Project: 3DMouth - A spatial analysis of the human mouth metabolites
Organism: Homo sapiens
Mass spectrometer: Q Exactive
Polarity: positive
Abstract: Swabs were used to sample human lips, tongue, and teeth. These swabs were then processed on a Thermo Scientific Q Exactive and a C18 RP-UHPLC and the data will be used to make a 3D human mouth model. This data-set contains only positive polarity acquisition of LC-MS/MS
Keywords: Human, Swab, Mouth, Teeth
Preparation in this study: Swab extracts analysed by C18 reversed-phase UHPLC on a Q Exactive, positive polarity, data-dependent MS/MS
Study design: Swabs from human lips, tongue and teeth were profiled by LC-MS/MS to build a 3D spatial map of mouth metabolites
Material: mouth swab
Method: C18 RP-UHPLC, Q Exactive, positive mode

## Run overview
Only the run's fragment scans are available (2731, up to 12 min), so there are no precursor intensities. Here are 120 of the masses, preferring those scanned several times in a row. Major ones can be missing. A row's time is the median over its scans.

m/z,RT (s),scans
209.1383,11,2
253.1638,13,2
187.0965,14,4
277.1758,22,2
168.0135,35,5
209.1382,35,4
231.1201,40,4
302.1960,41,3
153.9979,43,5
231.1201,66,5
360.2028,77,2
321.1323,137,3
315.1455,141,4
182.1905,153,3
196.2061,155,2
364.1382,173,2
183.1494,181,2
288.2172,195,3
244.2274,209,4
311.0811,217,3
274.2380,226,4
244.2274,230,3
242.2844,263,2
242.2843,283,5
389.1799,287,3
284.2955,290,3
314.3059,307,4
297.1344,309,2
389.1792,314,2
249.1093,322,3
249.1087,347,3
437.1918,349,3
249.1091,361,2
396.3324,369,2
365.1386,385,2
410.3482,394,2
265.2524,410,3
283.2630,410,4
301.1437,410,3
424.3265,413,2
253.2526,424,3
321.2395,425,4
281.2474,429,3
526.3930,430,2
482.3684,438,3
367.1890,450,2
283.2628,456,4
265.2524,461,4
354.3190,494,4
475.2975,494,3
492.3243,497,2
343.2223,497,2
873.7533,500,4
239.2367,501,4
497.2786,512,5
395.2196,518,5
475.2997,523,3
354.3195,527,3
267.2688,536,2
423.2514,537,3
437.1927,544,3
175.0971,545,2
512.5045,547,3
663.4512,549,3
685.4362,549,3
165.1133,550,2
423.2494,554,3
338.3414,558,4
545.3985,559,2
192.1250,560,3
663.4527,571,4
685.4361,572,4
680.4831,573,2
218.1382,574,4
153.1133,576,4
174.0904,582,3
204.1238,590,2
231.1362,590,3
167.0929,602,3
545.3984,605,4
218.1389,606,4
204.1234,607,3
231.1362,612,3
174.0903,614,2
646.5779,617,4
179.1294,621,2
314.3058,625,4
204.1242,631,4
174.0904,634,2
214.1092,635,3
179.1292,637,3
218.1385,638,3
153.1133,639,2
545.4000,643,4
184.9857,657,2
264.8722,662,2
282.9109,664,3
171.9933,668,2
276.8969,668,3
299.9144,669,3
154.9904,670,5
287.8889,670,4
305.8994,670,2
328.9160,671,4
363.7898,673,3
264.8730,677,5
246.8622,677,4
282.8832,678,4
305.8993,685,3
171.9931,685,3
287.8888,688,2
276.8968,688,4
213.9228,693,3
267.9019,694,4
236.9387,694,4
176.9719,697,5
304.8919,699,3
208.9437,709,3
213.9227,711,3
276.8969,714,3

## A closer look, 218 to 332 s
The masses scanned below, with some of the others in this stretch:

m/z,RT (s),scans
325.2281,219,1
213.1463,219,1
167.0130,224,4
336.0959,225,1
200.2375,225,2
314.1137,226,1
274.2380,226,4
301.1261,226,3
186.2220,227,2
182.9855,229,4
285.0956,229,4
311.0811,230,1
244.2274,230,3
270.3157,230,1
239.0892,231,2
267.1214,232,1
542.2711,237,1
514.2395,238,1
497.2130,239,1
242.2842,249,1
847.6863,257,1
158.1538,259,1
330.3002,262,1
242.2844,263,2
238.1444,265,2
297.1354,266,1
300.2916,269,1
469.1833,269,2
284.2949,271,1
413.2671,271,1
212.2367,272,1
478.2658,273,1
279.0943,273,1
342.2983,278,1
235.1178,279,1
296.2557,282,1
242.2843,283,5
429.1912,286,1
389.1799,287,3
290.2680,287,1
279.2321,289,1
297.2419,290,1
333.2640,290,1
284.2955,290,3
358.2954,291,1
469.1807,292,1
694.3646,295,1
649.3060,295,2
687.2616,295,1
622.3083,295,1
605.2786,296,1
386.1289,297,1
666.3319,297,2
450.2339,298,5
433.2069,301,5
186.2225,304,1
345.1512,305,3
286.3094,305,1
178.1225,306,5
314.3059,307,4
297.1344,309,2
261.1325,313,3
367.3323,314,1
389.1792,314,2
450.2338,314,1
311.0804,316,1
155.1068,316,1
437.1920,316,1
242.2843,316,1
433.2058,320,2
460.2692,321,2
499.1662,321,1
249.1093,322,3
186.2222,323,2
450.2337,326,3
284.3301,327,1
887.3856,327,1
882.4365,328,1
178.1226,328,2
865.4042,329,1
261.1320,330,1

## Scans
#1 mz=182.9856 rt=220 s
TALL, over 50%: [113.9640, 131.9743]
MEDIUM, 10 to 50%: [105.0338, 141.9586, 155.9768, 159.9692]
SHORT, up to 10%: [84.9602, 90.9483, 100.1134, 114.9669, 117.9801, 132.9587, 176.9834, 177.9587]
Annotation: Likely inorganic or metal-containing ion. (p = 0.80)

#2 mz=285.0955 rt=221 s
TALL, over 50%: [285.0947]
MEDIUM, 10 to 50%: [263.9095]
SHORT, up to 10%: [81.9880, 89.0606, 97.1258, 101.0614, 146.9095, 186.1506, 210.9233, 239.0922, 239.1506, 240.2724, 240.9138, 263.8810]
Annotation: The ion is C11H18NaO7+. Another ion of the same compound would help confirm this.

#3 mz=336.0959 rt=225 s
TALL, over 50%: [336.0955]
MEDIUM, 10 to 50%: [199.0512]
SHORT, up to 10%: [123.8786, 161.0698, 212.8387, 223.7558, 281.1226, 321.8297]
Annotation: Ion C16H15N3NaO4+, likely [M+Na]+ of C16H15N3O4; structure open. This scan alone may not settle the call. (p = 0.90).
Fragment ions: 336.0955 = C16H15N3NaO4+ precursor; 161.0698 = C7H10N2NaO+

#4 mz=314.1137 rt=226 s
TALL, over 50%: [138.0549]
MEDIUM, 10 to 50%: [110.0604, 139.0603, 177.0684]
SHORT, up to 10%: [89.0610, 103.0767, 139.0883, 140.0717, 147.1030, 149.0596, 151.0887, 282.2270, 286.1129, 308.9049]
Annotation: Comes out with scan 3, and the two masses fit one molecule, C16H15N3O4, as [M+Na]+ there and [M+H]+ here. That would make the ion C16H16N3O4+.
Fragment ions: 177.0684 = C9H9N2O2+; 151.0887 = C8H11N2O+; 149.0596 = C9H9O2+; 139.0883 = C7H11N2O+; 138.0549 = C7H8NO2+; 110.0604 = C6H8NO+

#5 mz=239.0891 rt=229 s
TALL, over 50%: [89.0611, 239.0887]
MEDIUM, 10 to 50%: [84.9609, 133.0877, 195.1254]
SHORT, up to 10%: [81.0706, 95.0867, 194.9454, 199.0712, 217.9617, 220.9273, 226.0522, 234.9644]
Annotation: Tentatively Lactone G (AA-DEG), O=C1CCCCC(=O)OCCOCCO1 (C10H16O5, [M+Na]+). Another ion of the same compound would help confirm this. (p = 0.58).
Fragment ions: 239.0887 = C10H16NaO5+ precursor; 133.0877 = C6H13O3+; 95.0867 = C7H11+; 89.0611 = C4H9O2+; 81.0706 = C6H9+

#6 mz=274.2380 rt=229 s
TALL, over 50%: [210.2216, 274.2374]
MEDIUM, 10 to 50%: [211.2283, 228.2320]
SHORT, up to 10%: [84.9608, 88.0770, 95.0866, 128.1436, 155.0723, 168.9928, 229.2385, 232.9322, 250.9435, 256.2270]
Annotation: Ion C15H32NO3+, likely [M+H]+ of C15H31NO3; structure open. This scan alone may not settle the call. (p = 0.77).
Fragment ions: 274.2374 = C15H32NO3+ precursor; 256.2270 = C15H30NO2+ (H2O lost); 228.2320 = C14H30NO+ (CH2O2 lost); 210.2216 = C14H28N+ (CH2O2 + H2O lost); 128.1436 = C8H18N+

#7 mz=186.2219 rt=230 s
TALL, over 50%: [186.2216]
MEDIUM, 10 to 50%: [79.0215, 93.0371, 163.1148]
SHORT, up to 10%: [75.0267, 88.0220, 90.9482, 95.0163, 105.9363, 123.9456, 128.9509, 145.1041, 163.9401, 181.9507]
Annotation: Best ion formula, uncertain: C12H28N+. May be an in-source fragment.

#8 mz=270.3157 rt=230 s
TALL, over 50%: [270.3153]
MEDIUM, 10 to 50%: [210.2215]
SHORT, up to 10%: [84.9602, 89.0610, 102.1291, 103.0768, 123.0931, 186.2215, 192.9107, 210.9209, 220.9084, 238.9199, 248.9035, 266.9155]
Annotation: Best ion formula, uncertain: C18H40N+. This scan alone may not settle the call.

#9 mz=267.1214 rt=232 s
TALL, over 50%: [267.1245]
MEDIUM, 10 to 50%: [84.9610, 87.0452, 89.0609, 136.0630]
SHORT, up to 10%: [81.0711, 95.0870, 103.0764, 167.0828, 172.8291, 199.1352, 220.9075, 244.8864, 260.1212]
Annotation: Best ion formula, uncertain: C12H20NaO5+. This spectrum alone may not be enough to confirm it. (p = 0.58).
Fragment ions: 267.1245 = C12H20NaO5+ precursor; 199.1352 = C11H19O3+ (CHNaO2 lost); 103.0764 = C5H11O2+; 95.0870 = C7H11+; 89.0609 = C4H9O2+; 87.0452 = C4H7O2+; 81.0711 = C6H9+

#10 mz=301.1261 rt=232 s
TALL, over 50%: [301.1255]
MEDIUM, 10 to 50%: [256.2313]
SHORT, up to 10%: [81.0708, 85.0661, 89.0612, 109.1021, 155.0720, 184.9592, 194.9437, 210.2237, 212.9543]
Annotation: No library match. Formula: undetermined. By mass alone: 109.1021 C8H13+, 89.0612 C4H9O2+, 81.0708 C6H9+.

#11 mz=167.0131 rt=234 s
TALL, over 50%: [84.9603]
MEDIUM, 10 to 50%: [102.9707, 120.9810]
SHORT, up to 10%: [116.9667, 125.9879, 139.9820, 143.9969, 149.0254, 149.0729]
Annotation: Likely inorganic or metal-containing ion. (p = 0.80)

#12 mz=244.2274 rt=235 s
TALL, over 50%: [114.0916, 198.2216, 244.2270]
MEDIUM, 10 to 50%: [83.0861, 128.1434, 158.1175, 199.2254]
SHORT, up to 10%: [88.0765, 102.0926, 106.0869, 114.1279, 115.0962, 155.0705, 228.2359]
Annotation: Ion C14H30NO2+, likely [M+H]+ of C14H29NO2; structure open. This scan alone may not settle the call. (p = 0.92).
Fragment ions: 244.2270 = C14H30NO2+ precursor; 198.2216 = C13H28N+ (CH2O2 lost); 158.1175 = C8H16NO2+ (C6H14 lost); 128.1434 = C8H18N+; 114.1279 = C7H16N+; 114.0916 = C6H12NO+; 106.0869 = C4H12NO2+; 102.0926 = C5H12NO+; 88.0765 = C4H10NO+; 83.0861 = C6H11+

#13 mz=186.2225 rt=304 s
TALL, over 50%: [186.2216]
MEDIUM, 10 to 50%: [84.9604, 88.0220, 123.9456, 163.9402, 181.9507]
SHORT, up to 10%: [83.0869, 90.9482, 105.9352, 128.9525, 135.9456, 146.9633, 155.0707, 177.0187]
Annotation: Best ion formula, uncertain: C12H28N+. May be an in-source fragment.

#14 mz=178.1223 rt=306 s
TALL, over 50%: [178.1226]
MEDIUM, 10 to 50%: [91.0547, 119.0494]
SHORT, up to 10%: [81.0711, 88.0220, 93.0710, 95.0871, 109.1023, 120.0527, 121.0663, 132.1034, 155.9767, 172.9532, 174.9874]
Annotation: The ion is C11H16NO+. This scan alone may not settle the call. (p = 0.94).
Fragment ions: 178.1226 = C11H16NO+ precursor; 121.0663 = C8H9O+ (C3H7N lost); 119.0494 = C8H7O+ (C3H9N lost); 91.0547 = C7H7+ (C4H9NO lost)

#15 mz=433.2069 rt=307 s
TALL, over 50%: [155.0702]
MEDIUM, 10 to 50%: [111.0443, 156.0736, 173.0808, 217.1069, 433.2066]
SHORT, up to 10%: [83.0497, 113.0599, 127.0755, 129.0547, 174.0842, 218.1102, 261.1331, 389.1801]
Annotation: Tentatively 1,4,7,14,17,20-hexaoxacyclohexacosane-8,13,21,26-tetrone, O=C1CCCCC(=O)OCCOCCOC(=O)CCCCC(=O)OCCOCCO1 (C20H32O10, [M+H]+). (p = 0.67).
Fragment ions: 433.2066 = C20H33O10+ precursor; 389.1801 = C18H29O9+ (C2H4O lost); 217.1069 = C10H17O5+; 173.0808 = C8H13O4+; 155.0702 = C8H11O3+; 129.0547 = C6H9O3+; 127.0755 = C7H11O2+; 111.0443 = C6H7O2+; 83.0497 = C5H7O+
Structure candidates for C20H32O10 [M+H]+, most likely first: 67% 1,4,7,14,17,20-hexaoxacyclohexacosane-8,13,21,26-tetrone, O=C1CCCCC(=O)OCCOCCOC(=O)CCCCC(=O)OCCOCCO1; 33% not listed

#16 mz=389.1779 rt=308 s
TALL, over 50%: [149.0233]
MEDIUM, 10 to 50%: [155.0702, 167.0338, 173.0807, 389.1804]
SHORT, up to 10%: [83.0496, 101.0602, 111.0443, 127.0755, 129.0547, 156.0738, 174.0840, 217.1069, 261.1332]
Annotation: Tentatively 1,4,7,14,17-pentaoxacyclotricosane-8,13,18,23-tetrone, O=C1CCCCC(=O)OCCOC(=O)CCCCC(=O)OCCOCCO1 (C18H28O9, [M+H]+). (p = 0.62).
Fragment ions: 389.1804 = C18H29O9+ precursor; 217.1069 = C10H17O5+; 173.0807 = C8H13O4+; 167.0338 = C8H7O4+; 155.0702 = C8H11O3+; 149.0233 = C8H5O3+; 111.0443 = C6H7O2+
Structure candidates for C18H28O9 [M+H]+, most likely first: 62% 1,4,7,14,17-pentaoxacyclotricosane-8,13,18,23-tetrone, O=C1CCCCC(=O)OCCOC(=O)CCCCC(=O)OCCOCCO1; 38% not listed

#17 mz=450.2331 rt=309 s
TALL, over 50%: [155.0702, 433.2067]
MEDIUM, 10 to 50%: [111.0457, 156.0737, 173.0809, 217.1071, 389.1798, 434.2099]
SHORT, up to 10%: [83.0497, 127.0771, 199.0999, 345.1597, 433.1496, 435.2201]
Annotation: Likely 1,4,7,14,17,20-hexaoxacyclohexacosane-8,13,21,26-tetrone, O=C1CCCCC(=O)OCCOCCOC(=O)CCCCC(=O)OCCOCCO1 (C20H32O10, [M+NH4]+). (p = 0.74). Class: Carboxylic acids and derivatives.
Fragment ions: 433.2067 = C20H33O10+ (NH3 lost); 389.1798 = C18H29O9+ (C2H7NO lost); 217.1071 = C10H17O5+; 173.0809 = C8H13O4+; 155.0702 = C8H11O3+; 111.0457 = C6H7O2+; 83.0497 = C5H7O+
Structure candidates for C20H32O10 [M+NH4]+, most likely first: 74% 1,4,7,14,17,20-hexaoxacyclohexacosane-8,13,21,26-tetrone, O=C1CCCCC(=O)OCCOCCOC(=O)CCCCC(=O)OCCOCCO1; 26% not listed

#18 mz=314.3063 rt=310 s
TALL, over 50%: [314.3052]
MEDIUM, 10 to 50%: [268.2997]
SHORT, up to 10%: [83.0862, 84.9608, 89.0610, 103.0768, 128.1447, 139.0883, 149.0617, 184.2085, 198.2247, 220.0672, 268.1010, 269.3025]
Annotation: Ion C19H40NO2+, likely [M+H]+ of C19H39NO2; structure open. This scan alone may not settle the call. (p = 0.74).
Fragment ions: 314.3052 = C19H40NO2+ precursor; 268.2997 = C18H38N+ (CH2O2 lost); 198.2247 = C13H28N+; 184.2085 = C12H26N+; 128.1447 = C8H18N+; 103.0768 = C5H11O2+; 83.0862 = C6H11+
Structure candidates for C19H39NO2 [M+H]+, most likely first: 11% CCCCCCCCCCCC(NCCCCCC)C(=O)O (in silico); 89% not listed

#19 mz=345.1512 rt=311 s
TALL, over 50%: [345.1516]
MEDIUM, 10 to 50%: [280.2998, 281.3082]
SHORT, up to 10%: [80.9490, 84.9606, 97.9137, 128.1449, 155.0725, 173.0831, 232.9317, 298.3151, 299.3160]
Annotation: The ion is C14H26NaO8+. Another ion of the same compound would help confirm this.

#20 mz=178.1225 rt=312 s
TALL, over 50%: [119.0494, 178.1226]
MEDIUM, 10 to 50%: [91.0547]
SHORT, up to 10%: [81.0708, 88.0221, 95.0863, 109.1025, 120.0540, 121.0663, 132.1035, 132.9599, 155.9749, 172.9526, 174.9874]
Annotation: The ion is C11H16NO+. This scan alone may not settle the call. (p = 0.96).
Fragment ions: 178.1226 = C11H16NO+ precursor; 121.0663 = C8H9O+ (C3H7N lost); 119.0494 = C8H7O+ (C3H9N lost); 91.0547 = C7H7+ (C4H9NO lost)

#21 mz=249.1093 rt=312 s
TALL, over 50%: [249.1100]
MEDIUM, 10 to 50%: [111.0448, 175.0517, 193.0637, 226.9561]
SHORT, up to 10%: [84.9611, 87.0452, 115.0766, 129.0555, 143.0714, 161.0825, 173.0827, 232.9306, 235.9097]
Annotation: Best ion formula, uncertain: C12H18NaO4+. This scan alone may not settle the call.

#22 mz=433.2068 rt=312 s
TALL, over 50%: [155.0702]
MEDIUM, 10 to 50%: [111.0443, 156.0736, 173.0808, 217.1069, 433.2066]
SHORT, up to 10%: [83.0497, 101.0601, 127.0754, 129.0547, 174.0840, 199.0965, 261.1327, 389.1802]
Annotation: Tentatively 1,4,7,14,17,20-hexaoxacyclohexacosane-8,13,21,26-tetrone, O=C1CCCCC(=O)OCCOCCOC(=O)CCCCC(=O)OCCOCCO1 (C20H32O10, [M+H]+). (p = 0.67). Class: Carboxylic acids and derivatives.
Fragment ions: 433.2066 = C20H33O10+ precursor; 389.1802 = C18H29O9+ (C2H4O lost); 217.1069 = C10H17O5+; 173.0808 = C8H13O4+; 155.0702 = C8H11O3+; 129.0547 = C6H9O3+; 127.0754 = C7H11O2+; 111.0443 = C6H7O2+; 83.0497 = C5H7O+
Structure candidates for C20H32O10 [M+H]+, most likely first: 67% 1,4,7,14,17,20-hexaoxacyclohexacosane-8,13,21,26-tetrone, O=C1CCCCC(=O)OCCOCCOC(=O)CCCCC(=O)OCCOCCO1; 33% not listed

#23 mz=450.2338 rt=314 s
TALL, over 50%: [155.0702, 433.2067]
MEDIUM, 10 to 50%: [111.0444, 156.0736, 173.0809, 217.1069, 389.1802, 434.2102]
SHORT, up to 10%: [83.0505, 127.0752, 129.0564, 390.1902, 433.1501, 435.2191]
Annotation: Likely 1,4,7,14,17,20-hexaoxacyclohexacosane-8,13,21,26-tetrone, O=C1CCCCC(=O)OCCOCCOC(=O)CCCCC(=O)OCCOCCO1 (C20H32O10, [M+NH4]+). (p = 0.74).
Fragment ions: 433.2067 = C20H33O10+ (NH3 lost); 389.1802 = C18H29O9+ (C2H7NO lost); 217.1069 = C10H17O5+; 173.0809 = C8H13O4+; 155.0702 = C8H11O3+; 111.0444 = C6H7O2+; 83.0505 = C5H7O+
Structure candidates for C20H32O10 [M+NH4]+, most likely first: 74% 1,4,7,14,17,20-hexaoxacyclohexacosane-8,13,21,26-tetrone, O=C1CCCCC(=O)OCCOCCOC(=O)CCCCC(=O)OCCOCCO1; 26% not listed

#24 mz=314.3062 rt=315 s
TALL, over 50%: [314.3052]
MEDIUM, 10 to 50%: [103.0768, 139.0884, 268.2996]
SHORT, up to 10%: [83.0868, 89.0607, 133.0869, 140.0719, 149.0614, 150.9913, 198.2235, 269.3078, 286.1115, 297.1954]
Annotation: Ion C19H40NO2+, likely [M+H]+ of C19H39NO2; structure open. This scan alone may not settle the call. (p = 0.79).
Fragment ions: 314.3052 = C19H40NO2+ precursor; 268.2996 = C18H38N+ (CH2O2 lost); 198.2235 = C13H28N+; 103.0768 = C5H11O2+; 83.0868 = C6H11+
Structure candidates for C19H39NO2 [M+H]+, most likely first: 11% CCCCCCCCCCCC(NCCCCCC)C(=O)O (in silico); 89% not listed

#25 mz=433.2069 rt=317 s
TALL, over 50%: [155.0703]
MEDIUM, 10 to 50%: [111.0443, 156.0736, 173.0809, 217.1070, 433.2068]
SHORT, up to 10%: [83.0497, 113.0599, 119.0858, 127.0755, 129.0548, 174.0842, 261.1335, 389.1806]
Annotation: Tentatively 1,4,7,14,17,20-hexaoxacyclohexacosane-8,13,21,26-tetrone, O=C1CCCCC(=O)OCCOCCOC(=O)CCCCC(=O)OCCOCCO1 (C20H32O10, [M+H]+). (p = 0.67).
Fragment ions: 433.2068 = C20H33O10+ precursor; 389.1806 = C18H29O9+ (C2H4O lost); 217.1070 = C10H17O5+; 173.0809 = C8H13O4+; 155.0703 = C8H11O3+; 129.0548 = C6H9O3+; 127.0755 = C7H11O2+; 119.0858 = C9H11+; 111.0443 = C6H7O2+; 83.0497 = C5H7O+
Structure candidates for C20H32O10 [M+H]+, most likely first: 67% 1,4,7,14,17,20-hexaoxacyclohexacosane-8,13,21,26-tetrone, O=C1CCCCC(=O)OCCOCCOC(=O)CCCCC(=O)OCCOCCO1; 33% not listed

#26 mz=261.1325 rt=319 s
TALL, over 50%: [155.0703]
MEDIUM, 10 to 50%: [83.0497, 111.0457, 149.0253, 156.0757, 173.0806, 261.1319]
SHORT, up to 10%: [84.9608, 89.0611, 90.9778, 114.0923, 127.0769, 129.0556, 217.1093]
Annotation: Probably not a sample metabolite as such: magnesium adduct ion, MgC12H19N3O2+. (p = 0.65)

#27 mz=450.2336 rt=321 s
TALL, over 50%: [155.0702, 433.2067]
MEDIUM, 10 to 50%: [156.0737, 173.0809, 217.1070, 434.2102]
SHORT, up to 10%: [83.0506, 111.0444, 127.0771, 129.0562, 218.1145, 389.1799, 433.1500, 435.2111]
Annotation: Likely 1,4,7,14,17,20-hexaoxacyclohexacosane-8,13,21,26-tetrone, O=C1CCCCC(=O)OCCOCCOC(=O)CCCCC(=O)OCCOCCO1 (C20H32O10, [M+NH4]+). (p = 0.74).
Fragment ions: 433.2067 = C20H33O10+ (NH3 lost); 389.1799 = C18H29O9+ (C2H7NO lost); 217.1070 = C10H17O5+; 173.0809 = C8H13O4+; 155.0702 = C8H11O3+; 129.0562 = C6H9O3+; 111.0444 = C6H7O2+; 83.0506 = C5H7O+
Structure candidates for C20H32O10 [M+NH4]+, most likely first: 74% 1,4,7,14,17,20-hexaoxacyclohexacosane-8,13,21,26-tetrone, O=C1CCCCC(=O)OCCOCCOC(=O)CCCCC(=O)OCCOCCO1; 26% not listed

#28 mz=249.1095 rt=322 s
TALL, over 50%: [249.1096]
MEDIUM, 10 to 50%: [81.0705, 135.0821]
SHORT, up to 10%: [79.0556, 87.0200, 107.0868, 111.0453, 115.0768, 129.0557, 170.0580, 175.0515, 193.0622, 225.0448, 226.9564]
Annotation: Best ion formula, uncertain: C12H18NaO4+. This scan alone may not settle the call. (p = 0.79).
Fragment ions: 249.1096 = C12H18NaO4+ precursor; 135.0821 = C9H11O+; 129.0557 = C6H9O3+; 115.0768 = C6H11O2+; 111.0453 = C6H7O2+; 107.0868 = C8H11+; 81.0705 = C6H9+; 79.0556 = C6H7+

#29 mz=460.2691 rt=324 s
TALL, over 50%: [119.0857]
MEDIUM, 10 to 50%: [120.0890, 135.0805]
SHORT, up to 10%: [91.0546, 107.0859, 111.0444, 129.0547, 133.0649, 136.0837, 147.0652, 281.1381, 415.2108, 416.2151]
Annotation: Best ion formula, uncertain: C26H38NO6+. This scan alone may not settle the call. (p = 0.74).
Fragment ions: 415.2108 = C24H31O6+ (C2H7N lost); 135.0805 = C9H11O+; 119.0857 = C9H11+; 107.0859 = C8H11+

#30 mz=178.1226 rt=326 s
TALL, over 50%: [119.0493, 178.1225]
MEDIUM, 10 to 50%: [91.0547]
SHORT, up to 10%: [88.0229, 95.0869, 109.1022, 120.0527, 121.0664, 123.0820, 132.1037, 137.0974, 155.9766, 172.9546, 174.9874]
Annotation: The ion is C11H16NO+. This scan alone may not settle the call. (p = 0.98).
Fragment ions: 178.1225 = C11H16NO+ precursor; 121.0664 = C8H9O+ (C3H7N lost); 119.0493 = C8H7O+ (C3H9N lost); 95.0869 = C7H11+ (C4H5NO lost); 91.0547 = C7H7+ (C4H9NO lost)

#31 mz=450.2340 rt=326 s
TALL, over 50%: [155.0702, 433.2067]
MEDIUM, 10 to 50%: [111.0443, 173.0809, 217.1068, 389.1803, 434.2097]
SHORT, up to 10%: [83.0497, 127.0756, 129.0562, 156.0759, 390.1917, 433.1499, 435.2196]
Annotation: Likely 1,4,7,14,17,20-hexaoxacyclohexacosane-8,13,21,26-tetrone, O=C1CCCCC(=O)OCCOCCOC(=O)CCCCC(=O)OCCOCCO1 (C20H32O10, [M+NH4]+). (p = 0.74). Class: Carboxylic acids and derivatives.
Fragment ions: 433.2067 = C20H33O10+ (NH3 lost); 389.1803 = C18H29O9+ (C2H7NO lost); 217.1068 = C10H17O5+; 173.0809 = C8H13O4+; 155.0702 = C8H11O3+; 127.0756 = C7H11O2+; 111.0443 = C6H7O2+; 83.0497 = C5H7O+
Structure candidates for C20H32O10 [M+NH4]+, most likely first: 74% 1,4,7,14,17,20-hexaoxacyclohexacosane-8,13,21,26-tetrone, O=C1CCCCC(=O)OCCOCCOC(=O)CCCCC(=O)OCCOCCO1; 26% not listed

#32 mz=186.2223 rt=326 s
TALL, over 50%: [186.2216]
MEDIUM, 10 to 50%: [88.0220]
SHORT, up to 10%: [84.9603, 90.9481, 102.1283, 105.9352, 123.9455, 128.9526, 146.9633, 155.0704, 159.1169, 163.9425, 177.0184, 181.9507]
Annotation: The ion is C12H28N+. May be an in-source fragment.

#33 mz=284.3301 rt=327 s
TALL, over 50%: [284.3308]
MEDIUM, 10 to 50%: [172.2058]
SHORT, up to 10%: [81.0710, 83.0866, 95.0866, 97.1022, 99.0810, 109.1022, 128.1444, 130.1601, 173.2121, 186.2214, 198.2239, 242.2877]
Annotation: Best ion formula, uncertain: C19H42N+. This scan alone may not settle the call. (p = 0.84).
Fragment ions: 284.3308 = C19H42N+ precursor; 242.2877 = C16H36N+ (C3H6 lost); 198.2239 = C13H28N+ (C6H14 lost); 186.2214 = C12H28N+ (C7H14 lost); 172.2058 = C11H26N+; 130.1601 = C8H20N+; 128.1444 = C8H18N+; 97.1022 = C7H13+; 83.0866 = C6H11+

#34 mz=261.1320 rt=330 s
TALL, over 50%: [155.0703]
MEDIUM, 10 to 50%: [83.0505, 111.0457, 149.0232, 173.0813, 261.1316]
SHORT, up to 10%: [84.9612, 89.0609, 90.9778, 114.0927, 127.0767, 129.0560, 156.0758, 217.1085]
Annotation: Probably not a sample metabolite as such: magnesium adduct ion, MgC12H19N3O2+. (p = 0.65)

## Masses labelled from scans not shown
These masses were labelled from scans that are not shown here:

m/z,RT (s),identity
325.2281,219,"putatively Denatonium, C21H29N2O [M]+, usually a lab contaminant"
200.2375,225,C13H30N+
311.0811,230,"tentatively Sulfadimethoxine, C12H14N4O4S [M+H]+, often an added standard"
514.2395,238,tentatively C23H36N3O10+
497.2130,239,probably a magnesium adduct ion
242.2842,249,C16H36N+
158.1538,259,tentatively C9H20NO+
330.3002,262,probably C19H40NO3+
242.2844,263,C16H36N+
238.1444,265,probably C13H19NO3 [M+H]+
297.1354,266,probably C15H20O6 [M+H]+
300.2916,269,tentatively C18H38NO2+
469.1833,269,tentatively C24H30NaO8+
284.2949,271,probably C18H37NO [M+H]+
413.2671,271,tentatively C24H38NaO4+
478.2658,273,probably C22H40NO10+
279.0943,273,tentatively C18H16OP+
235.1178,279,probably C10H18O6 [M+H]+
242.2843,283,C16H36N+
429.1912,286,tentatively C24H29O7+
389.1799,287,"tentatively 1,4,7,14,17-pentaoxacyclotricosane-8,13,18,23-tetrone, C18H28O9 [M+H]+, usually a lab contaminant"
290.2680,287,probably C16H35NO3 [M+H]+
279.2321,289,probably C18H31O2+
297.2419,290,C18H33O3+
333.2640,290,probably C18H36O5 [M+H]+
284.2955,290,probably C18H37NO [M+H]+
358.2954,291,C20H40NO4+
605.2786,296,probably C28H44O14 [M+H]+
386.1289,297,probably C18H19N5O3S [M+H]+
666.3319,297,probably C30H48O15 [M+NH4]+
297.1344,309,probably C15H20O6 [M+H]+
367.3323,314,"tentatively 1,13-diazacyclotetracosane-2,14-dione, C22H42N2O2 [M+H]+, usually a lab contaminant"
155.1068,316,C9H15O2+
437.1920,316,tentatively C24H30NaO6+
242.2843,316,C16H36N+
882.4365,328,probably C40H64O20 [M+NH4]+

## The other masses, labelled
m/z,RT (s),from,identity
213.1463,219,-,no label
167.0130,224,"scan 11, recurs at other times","probably an inorganic or metal-containing ion (perhaps background, or a peak's tail)"
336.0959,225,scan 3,probably C16H15N3O4 [M+Na]+
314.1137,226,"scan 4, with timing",probably [M+H]+ of the molecule that gives 336.0959 (C16H15N3O4)
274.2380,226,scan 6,probably C15H31NO3 [M+H]+
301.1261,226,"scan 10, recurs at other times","no label (perhaps background, or a peak's tail)"
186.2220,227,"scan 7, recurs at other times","tentatively C12H28N+ (perhaps background, or a peak's tail)"
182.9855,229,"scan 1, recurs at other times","probably an inorganic or metal-containing ion (perhaps background, or a peak's tail)"
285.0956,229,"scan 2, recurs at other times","probably C11H18NaO7+ (perhaps background, or a peak's tail)"
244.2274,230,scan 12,probably C14H29NO2 [M+H]+
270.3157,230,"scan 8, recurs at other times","tentatively C18H40N+ (perhaps background, or a peak's tail)"
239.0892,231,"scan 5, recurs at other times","tentatively Lactone G (AA-DEG), C10H16O5 [M+Na]+, usually a lab contaminant (perhaps background, or a peak's tail)"
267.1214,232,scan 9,tentatively C12H20NaO5+
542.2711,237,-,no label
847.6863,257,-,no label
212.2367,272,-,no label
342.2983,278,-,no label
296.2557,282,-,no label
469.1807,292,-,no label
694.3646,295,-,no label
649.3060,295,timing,probably [M+H]+ of the molecule that gives 666.3319 (C30H48O15)
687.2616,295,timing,probably [M+K]+ of the molecule that gives 666.3319 (C30H48O15)
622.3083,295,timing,probably [M+NH4]+ of the molecule that gives 605.2786 (C28H44O14)
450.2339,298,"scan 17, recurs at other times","likely 1,4,7,14,17,20-hexaoxacyclohexacosane-8,13,21,26-tetrone, C20H32O10 [M+NH4]+, usually a lab contaminant (perhaps background, or a peak's tail)"
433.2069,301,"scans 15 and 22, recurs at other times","tentatively 1,4,7,14,17,20-hexaoxacyclohexacosane-8,13,21,26-tetrone, C20H32O10 [M+H]+, usually a lab contaminant (perhaps background, or a peak's tail)"
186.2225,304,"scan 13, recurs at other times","tentatively C12H28N+ (perhaps background, or a peak's tail)"
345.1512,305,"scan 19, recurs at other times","probably C14H26NaO8+ (perhaps background, or a peak's tail)"
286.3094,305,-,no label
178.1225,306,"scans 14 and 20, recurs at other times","probably C11H16NO+ (perhaps background, or a peak's tail)"
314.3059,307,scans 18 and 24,probably C19H39NO2 [M+H]+
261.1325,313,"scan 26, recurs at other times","probably a magnesium adduct ion (perhaps background, or a peak's tail)"
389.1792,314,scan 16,"tentatively 1,4,7,14,17-pentaoxacyclotricosane-8,13,18,23-tetrone, C18H28O9 [M+H]+, usually a lab contaminant"
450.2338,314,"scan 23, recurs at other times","likely 1,4,7,14,17,20-hexaoxacyclohexacosane-8,13,21,26-tetrone, C20H32O10 [M+NH4]+, usually a lab contaminant (perhaps background, or a peak's tail)"
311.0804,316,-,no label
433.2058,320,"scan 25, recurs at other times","tentatively 1,4,7,14,17,20-hexaoxacyclohexacosane-8,13,21,26-tetrone, C20H32O10 [M+H]+, usually a lab contaminant (perhaps background, or a peak's tail)"
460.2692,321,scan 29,tentatively C26H38NO6+
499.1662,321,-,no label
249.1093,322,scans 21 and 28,tentatively C12H18NaO4+
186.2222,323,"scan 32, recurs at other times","probably C12H28N+ (perhaps background, or a peak's tail)"
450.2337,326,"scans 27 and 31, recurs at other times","likely 1,4,7,14,17,20-hexaoxacyclohexacosane-8,13,21,26-tetrone, C20H32O10 [M+NH4]+, usually a lab contaminant (perhaps background, or a peak's tail)"
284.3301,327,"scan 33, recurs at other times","tentatively C19H42N+ (perhaps background, or a peak's tail)"
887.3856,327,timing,probably [M+Na]+ of the molecule that gives 882.4365 (C40H64O20)
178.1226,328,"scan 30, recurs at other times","probably C11H16NO+ (perhaps background, or a peak's tail)"
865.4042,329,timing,probably [M+H]+ of the molecule that gives 882.4365 (C40H64O20)
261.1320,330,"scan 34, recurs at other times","probably a magnesium adduct ion (perhaps background, or a peak's tail)"

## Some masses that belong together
- At 225 s, 2 masses probably come from one molecule, C16H15N3O4: 336.0959 [M+Na]+ and 314.1137 [M+H]+.
- At 296 s, 2 masses probably come from one molecule, C28H44O14: 605.2786 [M+H]+ and 622.3083 [M+NH4]+.
- At 297 s, 3 masses probably come from one molecule, C30H48O15: 666.3319 [M+NH4]+, 649.3060 [M+H]+ and 687.2616 [M+K]+.
- At 328 s, 3 masses probably come from one molecule, C40H64O20: 882.4365 [M+NH4]+, 865.4042 [M+H]+ and 887.3856 [M+Na]+.